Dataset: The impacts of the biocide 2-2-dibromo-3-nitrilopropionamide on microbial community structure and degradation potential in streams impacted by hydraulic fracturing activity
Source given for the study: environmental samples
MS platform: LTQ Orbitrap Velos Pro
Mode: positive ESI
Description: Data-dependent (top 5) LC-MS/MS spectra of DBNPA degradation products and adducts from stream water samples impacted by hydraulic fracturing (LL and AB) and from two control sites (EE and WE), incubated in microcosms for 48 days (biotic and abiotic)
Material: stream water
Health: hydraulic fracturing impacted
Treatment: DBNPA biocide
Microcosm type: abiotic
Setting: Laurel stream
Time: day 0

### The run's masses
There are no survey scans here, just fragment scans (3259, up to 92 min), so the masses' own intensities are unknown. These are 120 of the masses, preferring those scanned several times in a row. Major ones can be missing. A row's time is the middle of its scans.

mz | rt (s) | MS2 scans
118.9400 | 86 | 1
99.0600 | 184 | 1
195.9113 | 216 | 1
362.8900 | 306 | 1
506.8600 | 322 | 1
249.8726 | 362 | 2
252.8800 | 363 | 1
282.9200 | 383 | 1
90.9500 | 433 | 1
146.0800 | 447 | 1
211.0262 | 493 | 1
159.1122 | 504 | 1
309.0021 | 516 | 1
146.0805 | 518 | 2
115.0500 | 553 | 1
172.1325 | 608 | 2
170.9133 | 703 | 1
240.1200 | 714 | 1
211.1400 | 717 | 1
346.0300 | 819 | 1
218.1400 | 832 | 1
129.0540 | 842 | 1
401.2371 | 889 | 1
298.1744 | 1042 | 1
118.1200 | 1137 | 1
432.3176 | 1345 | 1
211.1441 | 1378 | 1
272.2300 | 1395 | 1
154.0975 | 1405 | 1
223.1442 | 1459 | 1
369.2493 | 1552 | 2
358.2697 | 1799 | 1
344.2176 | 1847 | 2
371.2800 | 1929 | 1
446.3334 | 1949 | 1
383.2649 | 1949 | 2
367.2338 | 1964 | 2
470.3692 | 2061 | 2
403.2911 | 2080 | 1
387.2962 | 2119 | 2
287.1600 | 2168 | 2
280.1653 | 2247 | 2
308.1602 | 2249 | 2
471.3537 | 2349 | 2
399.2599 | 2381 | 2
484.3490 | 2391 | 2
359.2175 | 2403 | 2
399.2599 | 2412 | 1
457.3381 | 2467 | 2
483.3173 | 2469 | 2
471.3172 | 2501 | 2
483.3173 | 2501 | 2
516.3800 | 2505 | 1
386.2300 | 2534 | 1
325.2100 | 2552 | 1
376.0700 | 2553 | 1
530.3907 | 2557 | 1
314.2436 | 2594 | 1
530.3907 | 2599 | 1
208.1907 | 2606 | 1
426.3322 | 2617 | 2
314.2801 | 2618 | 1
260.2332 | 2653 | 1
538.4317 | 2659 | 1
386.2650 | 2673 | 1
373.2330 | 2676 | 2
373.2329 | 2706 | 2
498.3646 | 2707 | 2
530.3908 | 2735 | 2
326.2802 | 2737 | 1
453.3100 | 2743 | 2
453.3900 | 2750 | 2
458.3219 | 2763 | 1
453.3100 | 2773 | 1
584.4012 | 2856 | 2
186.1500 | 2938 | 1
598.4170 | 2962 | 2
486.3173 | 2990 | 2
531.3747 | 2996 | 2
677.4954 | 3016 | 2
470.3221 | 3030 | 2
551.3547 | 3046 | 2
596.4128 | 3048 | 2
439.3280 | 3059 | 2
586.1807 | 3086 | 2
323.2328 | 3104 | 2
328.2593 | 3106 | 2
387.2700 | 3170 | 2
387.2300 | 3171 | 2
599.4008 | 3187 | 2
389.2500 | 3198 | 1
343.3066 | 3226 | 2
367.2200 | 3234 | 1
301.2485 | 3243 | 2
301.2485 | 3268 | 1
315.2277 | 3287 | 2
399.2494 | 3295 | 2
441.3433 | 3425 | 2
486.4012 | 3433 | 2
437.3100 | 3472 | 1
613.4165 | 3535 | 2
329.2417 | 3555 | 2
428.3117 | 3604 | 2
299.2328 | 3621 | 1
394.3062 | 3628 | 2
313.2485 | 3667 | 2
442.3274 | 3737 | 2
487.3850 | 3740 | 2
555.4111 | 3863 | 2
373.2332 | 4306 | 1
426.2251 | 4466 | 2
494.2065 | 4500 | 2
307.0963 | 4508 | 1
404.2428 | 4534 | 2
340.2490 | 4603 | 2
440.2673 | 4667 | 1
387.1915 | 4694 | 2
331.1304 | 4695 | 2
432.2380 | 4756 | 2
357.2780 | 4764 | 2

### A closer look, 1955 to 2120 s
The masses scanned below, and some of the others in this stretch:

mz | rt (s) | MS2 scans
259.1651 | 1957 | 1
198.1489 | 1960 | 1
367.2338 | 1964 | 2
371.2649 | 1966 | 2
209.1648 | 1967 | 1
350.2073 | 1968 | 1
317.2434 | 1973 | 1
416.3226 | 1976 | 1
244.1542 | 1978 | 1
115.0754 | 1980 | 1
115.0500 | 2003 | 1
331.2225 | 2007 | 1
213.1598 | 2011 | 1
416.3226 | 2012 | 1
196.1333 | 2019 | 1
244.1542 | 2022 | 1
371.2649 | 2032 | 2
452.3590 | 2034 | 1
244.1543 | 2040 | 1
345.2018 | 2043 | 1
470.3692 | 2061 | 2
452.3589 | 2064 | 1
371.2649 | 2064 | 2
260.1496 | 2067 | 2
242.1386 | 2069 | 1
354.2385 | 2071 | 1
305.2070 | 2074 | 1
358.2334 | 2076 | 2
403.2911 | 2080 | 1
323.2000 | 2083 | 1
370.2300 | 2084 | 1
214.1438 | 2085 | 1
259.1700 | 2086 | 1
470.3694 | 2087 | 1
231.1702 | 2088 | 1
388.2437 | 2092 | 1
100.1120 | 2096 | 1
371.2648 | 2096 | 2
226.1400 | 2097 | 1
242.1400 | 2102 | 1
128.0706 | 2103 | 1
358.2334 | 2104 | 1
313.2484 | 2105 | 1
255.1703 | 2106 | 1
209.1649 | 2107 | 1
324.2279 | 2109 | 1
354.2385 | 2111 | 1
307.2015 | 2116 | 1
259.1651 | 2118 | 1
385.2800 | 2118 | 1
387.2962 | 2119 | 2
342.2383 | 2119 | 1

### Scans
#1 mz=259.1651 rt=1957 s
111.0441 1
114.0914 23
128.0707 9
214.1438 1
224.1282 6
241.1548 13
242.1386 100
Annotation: C12H23N2O4+; most likely C12H22N2O4 as [M+H]+. No structure assigned.
Annotated peaks:
m/z 114.0914 C6H12NO+ (C6H11NO3 lost)
m/z 128.0707 C6H10NO2+ (C6H13NO2 lost)
m/z 224.1282 C12H18NO3+ (H2O + NH3 lost)
m/z 241.1548 C12H21N2O3+ (H2O lost)
m/z 242.1386 C12H20NO4+ (NH3 lost)
Possible structures for C12H22N2O4 [M+H]+ (probability):
NC(=O)CCCCC(=O)NCCCCCC(=O)O (in silico): 0.12
other: 0.88

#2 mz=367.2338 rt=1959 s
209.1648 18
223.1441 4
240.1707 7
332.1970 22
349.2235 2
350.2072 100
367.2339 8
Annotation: Ion formula C18H31N4O4+; adduct and structure open.
Annotated peaks:
m/z 209.1648 C12H21N2O+ (C6H10N2O3 lost)
m/z 240.1707 C12H22N3O2+ (C6H9NO2 lost)
m/z 332.1970 C18H26N3O3+ (H2O + NH3 lost)
m/z 350.2072 C18H28N3O4+ (NH3 lost)
m/z 367.2339 C18H31N4O4+ (precursor)

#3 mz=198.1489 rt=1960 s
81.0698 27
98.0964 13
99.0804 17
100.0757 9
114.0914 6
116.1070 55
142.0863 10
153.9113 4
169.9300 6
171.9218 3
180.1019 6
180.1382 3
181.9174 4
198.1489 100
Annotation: C11H20NO2+; most likely C11H19NO2 as [M+H]+. No structure assigned.
Annotated peaks:
m/z 81.0698 C6H9+ (C5H11NO2 lost)
m/z 98.0964 C6H12N+ (C5H8O2 lost)
m/z 99.0804 C6H11O+ (C5H9NO lost)
m/z 100.0757 C5H10NO+ (C6H10O lost)
m/z 114.0914 C6H12NO+ (C5H8O lost)
m/z 116.1070 C6H14NO+ (C5H6O lost)
m/z 142.0863 C7H12NO2+ (C4H8 lost)
m/z 180.1382 C11H18NO+ (H2O lost)
m/z 198.1489 C11H20NO2+ (precursor)
Possible structures for C11H19NO2 [M+H]+ (probability):
C=CCCC(=O)NCCCCCC=O (in silico): 0.13
N-(3-hydroxy-2,2-dimethylcyclobutyl)-3-methylbut-2-enamide, CC(C)=CC(=O)NC1CC(O)C1(C)C: 0.09
N-(4-hydroxycyclohexyl)-3-methylbut-2-enamide, CC(C)=CC(=O)NC1CCC(O)CC1: 0.03
other: 0.75

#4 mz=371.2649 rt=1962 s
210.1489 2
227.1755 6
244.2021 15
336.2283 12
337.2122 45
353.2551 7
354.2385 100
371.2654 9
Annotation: [M+H]+ of C18H34N4O4; a weak lead is N'-[6-[(6-amino-6-oxohexanoyl)amino]hexyl]hexanediamide, NC(=O)CCCCC(=O)NCCCCCCNC(=O)CCCCC(N)=O or something close to it.
Annotated peaks:
m/z 227.1755 C12H23N2O2+ (C6H12N2O2 lost)
m/z 244.2021 C12H26N3O2+ (C6H9NO2 lost)
m/z 336.2283 C18H30N3O3+ (H2O + NH3 lost)
m/z 353.2551 C18H33N4O3+ (H2O lost)
m/z 354.2385 C18H32N3O4+ (NH3 lost)
m/z 371.2654 C18H35N4O4+ (precursor)
Possible structures for C18H34N4O4 [M+H]+ (probability):
N'-[6-[(6-amino-6-oxohexanoyl)amino]hexyl]hexanediamide, NC(=O)CCCCC(=O)NCCCCCCNC(=O)CCCCC(N)=O: 0.23
other: 0.77

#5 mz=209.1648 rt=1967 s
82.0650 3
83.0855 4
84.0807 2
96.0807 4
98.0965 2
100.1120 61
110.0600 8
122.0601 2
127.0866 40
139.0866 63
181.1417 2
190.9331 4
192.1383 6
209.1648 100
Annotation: Ion formula C12H21N2O+; adduct and structure open.
Annotated peaks:
m/z 82.0650 C5H8N+ (C7H13NO lost)
m/z 83.0855 C6H11+ (C6H10N2O lost)
m/z 96.0807 C6H10N+ (C6H11NO lost)
m/z 100.1120 C6H14N+ (C6H7NO lost)
m/z 110.0600 C6H8NO+ (C6H13N lost)
m/z 127.0866 C6H11N2O+ (C6H10 lost)
m/z 139.0866 C7H11N2O+ (C5H10 lost)
m/z 192.1383 C12H18NO+ (NH3 lost)
m/z 209.1648 C12H21N2O+ (precursor)

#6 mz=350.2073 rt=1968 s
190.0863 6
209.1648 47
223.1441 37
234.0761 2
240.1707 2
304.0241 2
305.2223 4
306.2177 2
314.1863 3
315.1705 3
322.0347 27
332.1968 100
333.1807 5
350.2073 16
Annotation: Ion formula probably C18H28N3O4+.
Annotated peaks:
m/z 190.0863 C11H12NO2+ (C7H16N2O2 lost)
m/z 209.1648 C12H21N2O+ (C6H7NO3 lost)
m/z 223.1441 C12H19N2O2+ (C6H9NO2 lost)
m/z 332.1968 C18H26N3O3+ (H2O lost)
m/z 333.1807 C18H25N2O4+ (NH3 lost)
m/z 350.2073 C18H28N3O4+ (precursor)

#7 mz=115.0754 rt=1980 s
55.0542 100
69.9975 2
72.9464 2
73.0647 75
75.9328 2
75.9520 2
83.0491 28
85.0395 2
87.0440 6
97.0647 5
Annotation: Ion formula C6H11O2+; adduct and structure open.
Annotated peaks:
m/z 55.0542 C4H7+ (C2H4O2 lost)
m/z 73.0647 C4H9O+ (C2H2O lost)
m/z 83.0491 C5H7O+ (CH4O lost)
m/z 87.0440 C4H7O2+ (C2H4 lost)
m/z 97.0647 C6H9O+ (H2O lost)

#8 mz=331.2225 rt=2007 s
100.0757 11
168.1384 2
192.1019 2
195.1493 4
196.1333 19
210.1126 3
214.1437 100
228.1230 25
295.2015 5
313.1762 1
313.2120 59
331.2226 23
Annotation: Ion C16H31N2O5+; neutral C16H30N2O5, RDBE 3; structure open.
Annotated peaks:
m/z 100.0757 C5H10NO+
m/z 196.1333 C11H18NO2+ (C5H13NO3 lost)
m/z 214.1437 C11H20NO3+ (C5H11NO2 lost)
m/z 228.1230 C11H18NO4+ (C5H13NO lost)
m/z 295.2015 C16H27N2O3+ (2 H2O lost)
m/z 313.2120 C16H29N2O4+ (H2O lost)
m/z 331.2226 C16H31N2O5+ (precursor)

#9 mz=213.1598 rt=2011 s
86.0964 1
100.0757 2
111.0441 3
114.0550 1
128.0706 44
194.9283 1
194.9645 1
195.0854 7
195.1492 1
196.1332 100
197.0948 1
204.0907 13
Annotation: Ion formula C11H21N2O2+; adduct and structure open.
Annotated peaks:
m/z 128.0706 C6H10NO2+ (C5H11N lost)
m/z 196.1332 C11H18NO2+ (NH3 lost)

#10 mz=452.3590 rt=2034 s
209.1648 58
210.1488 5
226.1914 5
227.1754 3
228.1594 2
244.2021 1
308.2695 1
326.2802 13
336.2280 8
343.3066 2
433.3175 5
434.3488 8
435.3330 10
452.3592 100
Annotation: C24H46N5O3+; most likely C24H45N5O3 as [M+H]+. No structure assigned.
Annotated peaks:
m/z 209.1648 C12H21N2O+
m/z 210.1488 C12H20NO2+
m/z 226.1914 C12H24N3O+
m/z 227.1754 C12H23N2O2+
m/z 326.2802 C18H36N3O2+ (C6H10N2O lost)
m/z 336.2280 C18H30N3O3+ (C6H16N2 lost)
m/z 434.3488 C24H44N5O2+ (H2O lost)
m/z 435.3330 C24H43N4O3+ (NH3 lost)
m/z 452.3592 C24H46N5O3+ (precursor)

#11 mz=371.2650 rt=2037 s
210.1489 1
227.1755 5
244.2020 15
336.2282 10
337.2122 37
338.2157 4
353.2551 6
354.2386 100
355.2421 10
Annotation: [M+H]+ of C18H34N4O4; a weak lead is N'-[6-[(6-amino-6-oxohexanoyl)amino]hexyl]hexanediamide, NC(=O)CCCCC(=O)NCCCCCCNC(=O)CCCCC(N)=O or something close to it.
Annotated peaks:
m/z 227.1755 C12H23N2O2+ (C6H12N2O2 lost)
m/z 244.2020 C12H26N3O2+ (C6H9NO2 lost)
m/z 336.2282 C18H30N3O3+ (H2O + NH3 lost)
m/z 353.2551 C18H33N4O3+ (H2O lost)
m/z 354.2386 C18H32N3O4+ (NH3 lost)
Possible structures for C18H34N4O4 [M+H]+ (probability):
N'-[6-[(6-amino-6-oxohexanoyl)amino]hexyl]hexanediamide, NC(=O)CCCCC(=O)NCCCCCCNC(=O)CCCCC(N)=O: 0.23
other: 0.77

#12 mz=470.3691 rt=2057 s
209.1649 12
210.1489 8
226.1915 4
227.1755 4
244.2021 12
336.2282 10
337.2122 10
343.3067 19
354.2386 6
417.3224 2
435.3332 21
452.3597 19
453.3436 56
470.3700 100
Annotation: C24H48N5O4+; most likely C24H47N5O4 as [M+H]+. No structure assigned.
Annotated peaks:
m/z 209.1649 C12H21N2O+
m/z 210.1489 C12H20NO2+
m/z 226.1915 C12H24N3O+
m/z 227.1755 C12H23N2O2+
m/z 244.2021 C12H26N3O2+
m/z 336.2282 C20H32O4+•
m/z 343.3067 C18H39N4O2+ (C6H9NO2 lost)
m/z 354.2386 C18H32N3O4+ (C6H16N2 lost)
m/z 435.3332 C24H43N4O3+ (H2O + NH3 lost)
m/z 452.3597 C24H46N5O3+ (H2O lost)
m/z 453.3436 C24H45N4O4+ (NH3 lost)
m/z 470.3700 C24H48N5O4+ (precursor)

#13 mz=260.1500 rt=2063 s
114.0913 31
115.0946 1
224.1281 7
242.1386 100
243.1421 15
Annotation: C12H22NO5+; most likely C12H21NO5 as [M+H]+. No structure assigned.
Annotated peaks:
m/z 114.0913 C6H12NO+ (C6H10O4 lost)
m/z 224.1281 C12H18NO3+ (2 H2O lost)
m/z 242.1386 C12H20NO4+ (H2O lost)

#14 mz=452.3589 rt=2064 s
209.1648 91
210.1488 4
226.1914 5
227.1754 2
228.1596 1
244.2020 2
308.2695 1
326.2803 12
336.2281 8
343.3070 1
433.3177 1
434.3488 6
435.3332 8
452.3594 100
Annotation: Elutes with scan 12, and the two masses fit one molecule, C24H47N5O4, as [M+H]+ there and [M+H-H2O]+ here. The ion is then C24H46N5O3+.
Annotated peaks:
m/z 209.1648 C12H21N2O+
m/z 210.1488 C12H20NO2+
m/z 226.1914 C12H24N3O+
m/z 326.2803 C18H36N3O2+ (C6H10N2O lost)
m/z 336.2281 C18H30N3O3+ (C6H16N2 lost)
m/z 434.3488 C24H44N5O2+ (H2O lost)
m/z 435.3332 C24H43N4O3+ (NH3 lost)
m/z 452.3594 C24H46N5O3+ (precursor)

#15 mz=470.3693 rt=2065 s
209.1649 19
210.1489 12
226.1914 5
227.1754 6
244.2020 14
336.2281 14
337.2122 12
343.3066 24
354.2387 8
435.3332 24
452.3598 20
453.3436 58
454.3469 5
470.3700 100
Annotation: C24H48N5O4+; most likely C24H47N5O4 as [M+H]+. No structure assigned.
Annotated peaks:
m/z 209.1649 C12H21N2O+
m/z 210.1489 C12H20NO2+
m/z 226.1914 C12H24N3O+
m/z 227.1754 C12H23N2O2+
m/z 244.2020 C12H26N3O2+
m/z 336.2281 C20H32O4+•
m/z 343.3066 C18H39N4O2+ (C6H9NO2 lost)
m/z 354.2387 C18H32N3O4+ (C6H16N2 lost)
m/z 435.3332 C24H43N4O3+ (H2O + NH3 lost)
m/z 452.3598 C24H46N5O3+ (H2O lost)
m/z 453.3436 C24H45N4O4+ (NH3 lost)
m/z 470.3700 C24H48N5O4+ (precursor)

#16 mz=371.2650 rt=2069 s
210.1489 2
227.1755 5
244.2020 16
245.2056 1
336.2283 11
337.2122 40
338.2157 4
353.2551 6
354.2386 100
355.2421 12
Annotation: [M+H]+ of C18H34N4O4; a weak lead is N'-[6-[(6-amino-6-oxohexanoyl)amino]hexyl]hexanediamide, NC(=O)CCCCC(=O)NCCCCCCNC(=O)CCCCC(N)=O or something close to it.
Annotated peaks:
m/z 227.1755 C12H23N2O2+ (C6H12N2O2 lost)
m/z 244.2020 C12H26N3O2+ (C6H9NO2 lost)
m/z 336.2283 C18H30N3O3+ (H2O + NH3 lost)
m/z 353.2551 C18H33N4O3+ (H2O lost)
m/z 354.2386 C18H32N3O4+ (NH3 lost)
Possible structures for C18H34N4O4 [M+H]+ (probability):
N'-[6-[(6-amino-6-oxohexanoyl)amino]hexyl]hexanediamide, NC(=O)CCCCC(=O)NCCCCCCNC(=O)CCCCC(N)=O: 0.23
other: 0.77

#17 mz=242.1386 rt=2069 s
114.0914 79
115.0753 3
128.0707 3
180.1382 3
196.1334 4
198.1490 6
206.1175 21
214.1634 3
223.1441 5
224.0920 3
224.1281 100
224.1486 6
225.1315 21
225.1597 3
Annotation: C12H20NO4+; most likely C12H19NO4 as [M+H]+. No structure assigned.
Annotated peaks:
m/z 114.0914 C6H12NO+ (C6H8O3 lost)
m/z 198.1490 C11H20NO2+ (CO2 lost)
m/z 206.1175 C12H16NO2+ (2 H2O lost)
m/z 224.1281 C12H18NO3+ (H2O lost)

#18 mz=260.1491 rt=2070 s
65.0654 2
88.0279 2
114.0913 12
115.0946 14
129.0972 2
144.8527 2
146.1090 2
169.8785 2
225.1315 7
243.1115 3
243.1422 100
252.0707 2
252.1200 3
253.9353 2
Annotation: Ion formula C12H22NO5+; adduct and structure open. Another ion of the same compound would help confirm this. Some main peaks are unassigned, so the spectrum may be mixed.

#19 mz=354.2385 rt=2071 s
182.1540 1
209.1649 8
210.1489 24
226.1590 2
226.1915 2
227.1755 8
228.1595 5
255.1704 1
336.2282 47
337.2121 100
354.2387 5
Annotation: Ion formula C18H32N3O4+; adduct and structure open.
Annotated peaks:
m/z 209.1649 C12H21N2O+ (C6H11NO3 lost)
m/z 210.1489 C12H20NO2+ (C6H12N2O2 lost)
m/z 227.1755 C12H23N2O2+ (C6H9NO2 lost)
m/z 228.1595 C12H22NO3+ (C6H10N2O lost)
m/z 336.2282 C18H30N3O3+ (H2O lost)
m/z 337.2121 C18H29N2O4+ (NH3 lost)
m/z 354.2387 C18H32N3O4+ (precursor)

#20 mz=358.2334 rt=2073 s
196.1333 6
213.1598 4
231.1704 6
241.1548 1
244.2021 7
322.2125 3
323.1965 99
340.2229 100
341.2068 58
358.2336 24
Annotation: C17H32N3O5+; most likely C17H31N3O5 as [M+H]+. No structure assigned.
Annotated peaks:
m/z 196.1333 C11H18NO2+ (C6H14N2O3 lost)
m/z 231.1704 C11H23N2O3+ (C6H9NO2 lost)
m/z 244.2021 C12H26N3O2+ (C5H6O3 lost)
m/z 323.1965 C17H27N2O4+ (H2O + NH3 lost)
m/z 340.2229 C17H30N3O4+ (H2O lost)
m/z 341.2068 C17H29N2O5+ (NH3 lost)
m/z 358.2336 C17H32N3O5+ (precursor)

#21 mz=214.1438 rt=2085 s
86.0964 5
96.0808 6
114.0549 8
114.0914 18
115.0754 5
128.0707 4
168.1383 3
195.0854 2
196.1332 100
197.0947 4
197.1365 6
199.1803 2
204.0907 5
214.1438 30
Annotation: Ion formula C11H20NO3+; adduct and structure open.
Annotated peaks:
m/z 86.0964 C5H12N+ (C6H8O3 lost)
m/z 96.0808 C6H10N+ (C5H10O3 lost)
m/z 114.0549 C5H8NO2+ (C6H12O lost)
m/z 114.0914 C6H12NO+ (C5H8O2 lost)
m/z 115.0754 C6H11O2+ (C5H9NO lost)
m/z 196.1332 C11H18NO2+ (H2O lost)
m/z 214.1438 C11H20NO3+ (precursor)

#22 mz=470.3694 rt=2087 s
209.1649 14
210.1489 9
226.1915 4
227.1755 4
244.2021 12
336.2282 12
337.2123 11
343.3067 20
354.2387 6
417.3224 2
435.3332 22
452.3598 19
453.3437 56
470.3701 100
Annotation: C24H48N5O4+; most likely C24H47N5O4 as [M+H]+. No structure assigned.
Annotated peaks:
m/z 209.1649 C12H21N2O+
m/z 210.1489 C12H20NO2+
m/z 226.1915 C12H24N3O+
m/z 227.1755 C12H23N2O2+
m/z 244.2021 C12H26N3O2+
m/z 336.2282 C20H32O4+•
m/z 343.3067 C18H39N4O2+ (C6H9NO2 lost)
m/z 354.2387 C18H32N3O4+ (C6H16N2 lost)
m/z 417.3224 C24H41N4O2+ (2 H2O + NH3 lost)
m/z 435.3332 C24H43N4O3+ (H2O + NH3 lost)
m/z 452.3598 C24H46N5O3+ (H2O lost)
m/z 453.3437 C24H45N4O4+ (NH3 lost)
m/z 470.3701 C24H48N5O4+ (precursor)

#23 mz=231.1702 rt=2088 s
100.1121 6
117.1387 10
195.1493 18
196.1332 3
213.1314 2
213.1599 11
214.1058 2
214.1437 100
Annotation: Likely 5-(6-aminohexylamino)-5-oxopentanoic acid, NCCCCCCNC(=O)CCCC(=O)O (C11H22N2O3, [M+H]+). Class: Fatty Acyls.
Annotated peaks:
m/z 100.1121 C6H14N+ (C5H9NO3 lost)
m/z 117.1387 C6H17N2+ (C5H6O3 lost)
m/z 195.1493 C11H19N2O+ (2 H2O lost)
m/z 213.1599 C11H21N2O2+ (H2O lost)
m/z 214.1437 C11H20NO3+ (NH3 lost)
Possible structures for C11H22N2O3 [M+H]+ (probability):
5-(6-aminohexylamino)-5-oxopentanoic acid, NCCCCCCNC(=O)CCCC(=O)O: 0.71
other: 0.29

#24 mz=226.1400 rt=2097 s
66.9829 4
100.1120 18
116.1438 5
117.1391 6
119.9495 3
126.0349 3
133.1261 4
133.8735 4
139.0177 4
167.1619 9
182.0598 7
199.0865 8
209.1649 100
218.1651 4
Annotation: Low-mass fragments fit 100.1120 C6H14N+.

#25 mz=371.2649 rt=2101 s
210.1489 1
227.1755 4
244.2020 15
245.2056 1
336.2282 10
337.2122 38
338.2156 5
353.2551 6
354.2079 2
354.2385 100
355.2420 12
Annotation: C18H35N4O4+; most likely C18H34N4O4 as [M+H]+. No structure assigned.
Annotated peaks:
m/z 227.1755 C12H23N2O2+ (C6H12N2O2 lost)
m/z 244.2020 C12H26N3O2+ (C6H9NO2 lost)
m/z 336.2282 C18H30N3O3+ (H2O + NH3 lost)
m/z 353.2551 C18H33N4O3+ (H2O lost)
m/z 354.2385 C18H32N3O4+ (NH3 lost)
Possible structures for C18H34N4O4 [M+H]+ (probability):
N'-[6-[(6-amino-6-oxohexanoyl)amino]hexyl]hexanediamide, NC(=O)CCCCC(=O)NCCCCCCNC(=O)CCCCC(N)=O: 0.31
other: 0.69

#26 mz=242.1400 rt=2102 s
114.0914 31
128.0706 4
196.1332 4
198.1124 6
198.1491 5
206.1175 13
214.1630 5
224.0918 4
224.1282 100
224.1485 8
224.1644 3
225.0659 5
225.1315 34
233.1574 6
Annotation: C12H20NO4+; most likely C12H19NO4 as [M+H]+. No structure assigned.
Annotated peaks:
m/z 114.0914 C6H12NO+ (C6H8O3 lost)
m/z 128.0706 C6H10NO2+ (C6H10O2 lost)
m/z 196.1332 C11H18NO2+ (CH2O2 lost)
m/z 198.1124 C10H16NO3+ (C2H4O lost)
m/z 198.1491 C11H20NO2+ (CO2 lost)
m/z 206.1175 C12H16NO2+ (2 H2O lost)
m/z 224.1282 C12H18NO3+ (H2O lost)

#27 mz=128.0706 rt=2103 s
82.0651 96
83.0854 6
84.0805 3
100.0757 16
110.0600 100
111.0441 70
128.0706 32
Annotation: Ion formula C6H10NO2+; adduct and structure open.
Annotated peaks:
m/z 82.0651 C5H8N+ (CH2O2 lost)
m/z 100.0757 C5H10NO+ (CO lost)
m/z 110.0600 C6H8NO+ (H2O lost)
m/z 111.0441 C6H7O2+ (NH3 lost)
m/z 128.0706 C6H10NO2+ (precursor)

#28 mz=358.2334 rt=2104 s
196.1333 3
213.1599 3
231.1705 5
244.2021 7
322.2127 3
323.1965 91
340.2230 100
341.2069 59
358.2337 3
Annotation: C17H32N3O5+; most likely C17H31N3O5 as [M+H]+. No structure assigned.
Annotated peaks:
m/z 231.1705 C11H23N2O3+ (C6H9NO2 lost)
m/z 244.2021 C12H26N3O2+ (C5H6O3 lost)
m/z 323.1965 C17H27N2O4+ (H2O + NH3 lost)
m/z 340.2230 C17H30N3O4+ (H2O lost)
m/z 341.2069 C17H29N2O5+ (NH3 lost)
m/z 358.2337 C17H32N3O5+ (precursor)

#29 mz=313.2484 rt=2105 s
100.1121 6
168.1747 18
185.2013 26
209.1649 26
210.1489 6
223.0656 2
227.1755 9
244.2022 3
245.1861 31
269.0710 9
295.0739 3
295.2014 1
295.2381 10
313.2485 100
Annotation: C17H33N2O3+; most likely C17H32N2O3 as [M+H]+. No structure assigned. Class: Fatty Acyls.
Annotated peaks:
m/z 100.1121 C6H14N+
m/z 168.1747 C11H22N+ (C6H11NO3 lost)
m/z 185.2013 C11H25N2+ (C6H8O3 lost)
m/z 209.1649 C12H21N2O+ (C5H12O2 lost)
m/z 210.1489 C12H20NO2+ (C5H13NO lost)
m/z 227.1755 C12H23N2O2+ (C5H10O lost)
m/z 245.1861 C12H25N2O3+ (C5H8 lost)
m/z 295.2381 C17H31N2O2+ (H2O lost)
m/z 313.2485 C17H33N2O3+ (precursor)
Possible structures for C17H32N2O3 [M+H]+ (probability):
O=C(O)CCCCC(=O)NCCCCCCNC1CCCC1 (in silico): 0.10
other: 0.90

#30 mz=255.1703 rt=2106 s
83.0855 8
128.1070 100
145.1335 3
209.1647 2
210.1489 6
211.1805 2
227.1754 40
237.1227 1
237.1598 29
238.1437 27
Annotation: Ion formula C13H23N2O3+; adduct and structure open.
Annotated peaks:
m/z 83.0855 C6H11+ (C7H12N2O3 lost)
m/z 128.1070 C7H14NO+ (C6H9NO2 lost)
m/z 210.1489 C12H20NO2+ (CH3NO lost)
m/z 227.1754 C12H23N2O2+ (CO lost)
m/z 237.1598 C13H21N2O2+ (H2O lost)
m/z 238.1437 C13H20NO3+ (NH3 lost)

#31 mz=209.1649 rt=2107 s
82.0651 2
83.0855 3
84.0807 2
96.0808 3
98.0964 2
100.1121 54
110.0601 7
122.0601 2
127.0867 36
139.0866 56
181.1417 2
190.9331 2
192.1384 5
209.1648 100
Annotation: Ion formula C12H21N2O+; adduct and structure open.
Annotated peaks:
m/z 83.0855 C6H11+ (C6H10N2O lost)
m/z 96.0808 C6H10N+ (C6H11NO lost)
m/z 100.1121 C6H14N+ (C6H7NO lost)
m/z 110.0601 C6H8NO+ (C6H13N lost)
m/z 127.0867 C6H11N2O+ (C6H10 lost)
m/z 139.0866 C7H11N2O+ (C5H10 lost)
m/z 192.1384 C12H18NO+ (NH3 lost)
m/z 209.1648 C12H21N2O+ (precursor)

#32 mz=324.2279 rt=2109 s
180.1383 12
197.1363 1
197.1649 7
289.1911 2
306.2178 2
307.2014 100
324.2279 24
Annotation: Ion formula C17H30N3O3+; adduct and structure open.
Annotated peaks:
m/z 180.1383 C11H18NO+ (C6H12N2O2 lost)
m/z 197.1649 C11H21N2O+ (C6H9NO2 lost)
m/z 307.2014 C17H27N2O3+ (NH3 lost)
m/z 324.2279 C17H30N3O3+ (precursor)

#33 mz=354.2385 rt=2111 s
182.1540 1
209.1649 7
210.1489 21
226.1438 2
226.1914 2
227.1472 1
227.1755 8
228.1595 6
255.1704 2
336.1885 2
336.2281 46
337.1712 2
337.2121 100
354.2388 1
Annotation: Ion formula C18H32N3O4+; adduct and structure open.
Annotated peaks:
m/z 209.1649 C12H21N2O+ (C6H11NO3 lost)
m/z 210.1489 C12H20NO2+ (C6H12N2O2 lost)
m/z 227.1755 C12H23N2O2+ (C6H9NO2 lost)
m/z 228.1595 C12H22NO3+ (C6H10N2O lost)
m/z 336.2281 C18H30N3O3+ (H2O lost)
m/z 337.2121 C18H29N2O4+ (NH3 lost)
m/z 354.2388 C18H32N3O4+ (precursor)

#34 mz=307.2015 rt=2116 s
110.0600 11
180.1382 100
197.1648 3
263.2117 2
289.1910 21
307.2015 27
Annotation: Ion formula C17H27N2O3+; adduct and structure open.
Annotated peaks:
m/z 110.0600 C6H8NO+ (C11H19NO2 lost)
m/z 180.1382 C11H18NO+ (C6H9NO2 lost)
m/z 289.1910 C17H25N2O2+ (H2O lost)
m/z 307.2015 C17H27N2O3+ (precursor)

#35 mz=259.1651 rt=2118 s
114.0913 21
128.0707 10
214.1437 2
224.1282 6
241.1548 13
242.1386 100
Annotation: C12H23N2O4+; most likely C12H22N2O4 as [M+H]+. No structure assigned.
Annotated peaks:
m/z 114.0913 C6H12NO+ (C6H11NO3 lost)
m/z 128.0707 C6H10NO2+ (C6H13NO2 lost)
m/z 224.1282 C12H18NO3+ (H2O + NH3 lost)
m/z 241.1548 C12H21N2O3+ (H2O lost)
m/z 242.1386 C12H20NO4+ (NH3 lost)
Possible structures for C12H22N2O4 [M+H]+ (probability):
NC(=O)CCCCC(=O)NCCCCCC(=O)O (in silico): 0.12
other: 0.88

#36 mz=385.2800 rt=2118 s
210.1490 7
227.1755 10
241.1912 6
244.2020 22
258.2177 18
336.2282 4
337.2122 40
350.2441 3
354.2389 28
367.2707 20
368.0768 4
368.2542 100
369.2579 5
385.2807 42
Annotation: C19H37N4O4+; most likely C19H36N4O4 as [M+H]+. No structure assigned.
Annotated peaks:
m/z 210.1490 C12H20NO2+ (C7H17N3O2 lost)
m/z 227.1755 C12H23N2O2+ (C7H14N2O2 lost)
m/z 241.1912 C13H25N2O2+ (C6H12N2O2 lost)
m/z 244.2020 C12H26N3O2+ (C7H11NO2 lost)
m/z 258.2177 C13H28N3O2+ (C6H9NO2 lost)
m/z 336.2282 C18H30N3O3+
m/z 354.2389 C18H32N3O4+ (CH5N lost)
m/z 367.2707 C19H35N4O3+ (H2O lost)
m/z 368.2542 C19H34N3O4+ (NH3 lost)
m/z 385.2807 C19H37N4O4+ (precursor)

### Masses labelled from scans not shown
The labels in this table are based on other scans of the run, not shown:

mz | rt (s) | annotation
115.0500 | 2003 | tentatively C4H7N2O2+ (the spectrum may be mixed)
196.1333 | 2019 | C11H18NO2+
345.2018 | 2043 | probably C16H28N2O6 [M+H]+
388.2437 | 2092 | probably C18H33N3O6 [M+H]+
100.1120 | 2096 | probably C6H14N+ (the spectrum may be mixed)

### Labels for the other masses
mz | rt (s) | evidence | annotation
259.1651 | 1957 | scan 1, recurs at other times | probably C12H22N2O4 [M+H]+ (perhaps background, or a peak's tail)
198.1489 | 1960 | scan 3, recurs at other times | probably C11H19NO2 [M+H]+ (perhaps background, or a peak's tail)
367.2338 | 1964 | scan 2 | C18H31N4O4+
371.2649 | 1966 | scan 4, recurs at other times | tentatively N'-[6-[(6-amino-6-oxohexanoyl)amino]hexyl]hexanediamide or an isomer, C18H34N4O4 [M+H]+, usually a lab contaminant (perhaps background, or a peak's tail)
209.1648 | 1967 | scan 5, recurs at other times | C12H21N2O+ (perhaps background, or a peak's tail)
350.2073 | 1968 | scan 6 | tentatively C18H28N3O4+
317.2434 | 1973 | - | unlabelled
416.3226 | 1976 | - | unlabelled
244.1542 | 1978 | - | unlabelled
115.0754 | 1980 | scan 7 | C6H11O2+
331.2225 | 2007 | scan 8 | C16H31N2O5+
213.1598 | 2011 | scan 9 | C11H21N2O2+
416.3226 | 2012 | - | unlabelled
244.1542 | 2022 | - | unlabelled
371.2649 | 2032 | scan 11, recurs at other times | tentatively N'-[6-[(6-amino-6-oxohexanoyl)amino]hexyl]hexanediamide or an isomer, C18H34N4O4 [M+H]+, usually a lab contaminant (perhaps background, or a peak's tail)
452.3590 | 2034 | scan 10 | probably C24H45N5O3 [M+H]+
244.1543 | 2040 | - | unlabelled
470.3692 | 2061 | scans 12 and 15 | probably C24H47N5O4 [M+H]+
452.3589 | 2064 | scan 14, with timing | probably [M+H-H2O]+ of the molecule that gives 470.3692 (C24H47N5O4)
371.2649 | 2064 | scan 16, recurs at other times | tentatively N'-[6-[(6-amino-6-oxohexanoyl)amino]hexyl]hexanediamide or an isomer, C18H34N4O4 [M+H]+, usually a lab contaminant (perhaps background, or a peak's tail)
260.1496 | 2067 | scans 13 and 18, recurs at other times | probably C12H21NO5 [M+H]+ (perhaps background, or a peak's tail)
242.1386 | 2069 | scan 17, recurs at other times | probably C12H19NO4 [M+H]+ (perhaps background, or a peak's tail)
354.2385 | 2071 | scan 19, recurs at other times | C18H32N3O4+ (perhaps background, or a peak's tail)
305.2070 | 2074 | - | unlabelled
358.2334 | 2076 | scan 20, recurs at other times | probably C17H31N3O5 [M+H]+ (perhaps background, or a peak's tail)
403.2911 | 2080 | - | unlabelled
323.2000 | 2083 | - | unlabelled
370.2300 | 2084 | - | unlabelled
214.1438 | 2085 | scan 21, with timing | probably [M+H-NH3]+ of the molecule that gives 231.1702 (likely 5-(6-aminohexylamino)-5-oxopentanoic acid)
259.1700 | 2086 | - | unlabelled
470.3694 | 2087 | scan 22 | probably C24H47N5O4 [M+H]+
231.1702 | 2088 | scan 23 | likely 5-(6-aminohexylamino)-5-oxopentanoic acid, C11H22N2O3 [M+H]+
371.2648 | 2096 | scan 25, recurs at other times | probably C18H34N4O4 [M+H]+ (perhaps background, or a peak's tail)
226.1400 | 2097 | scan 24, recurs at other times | unlabelled (perhaps background, or a peak's tail)
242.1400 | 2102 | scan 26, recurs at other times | probably C12H19NO4 [M+H]+ (perhaps background, or a peak's tail)
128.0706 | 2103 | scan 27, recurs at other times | C6H10NO2+ (perhaps background, or a peak's tail)
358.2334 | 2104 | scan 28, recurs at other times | probably C17H31N3O5 [M+H]+ (perhaps background, or a peak's tail)
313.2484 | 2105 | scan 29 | probably C17H32N2O3 [M+H]+
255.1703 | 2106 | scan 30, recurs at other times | C13H23N2O3+ (perhaps background, or a peak's tail)
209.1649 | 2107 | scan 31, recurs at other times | C12H21N2O+ (perhaps background, or a peak's tail)
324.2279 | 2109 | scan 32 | C17H30N3O3+
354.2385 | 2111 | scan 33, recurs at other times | C18H32N3O4+ (perhaps background, or a peak's tail)
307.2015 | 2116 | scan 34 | C17H27N2O3+
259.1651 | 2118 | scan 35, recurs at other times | probably C12H22N2O4 [M+H]+ (perhaps background, or a peak's tail)
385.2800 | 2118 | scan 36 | probably C19H36N4O4 [M+H]+
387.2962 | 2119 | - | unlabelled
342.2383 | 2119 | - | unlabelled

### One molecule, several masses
- At 2061 s, 2 masses probably come from one molecule, C24H47N5O4: 470.3692 [M+H]+ and 452.3589 [M+H-H2O]+.
- At 2088 s, 2 masses probably come from one molecule, likely 5-(6-aminohexylamino)-5-oxopentanoic acid (C11H22N2O3): 231.1702 [M+H]+ and 214.1438 [M+H-NH3]+.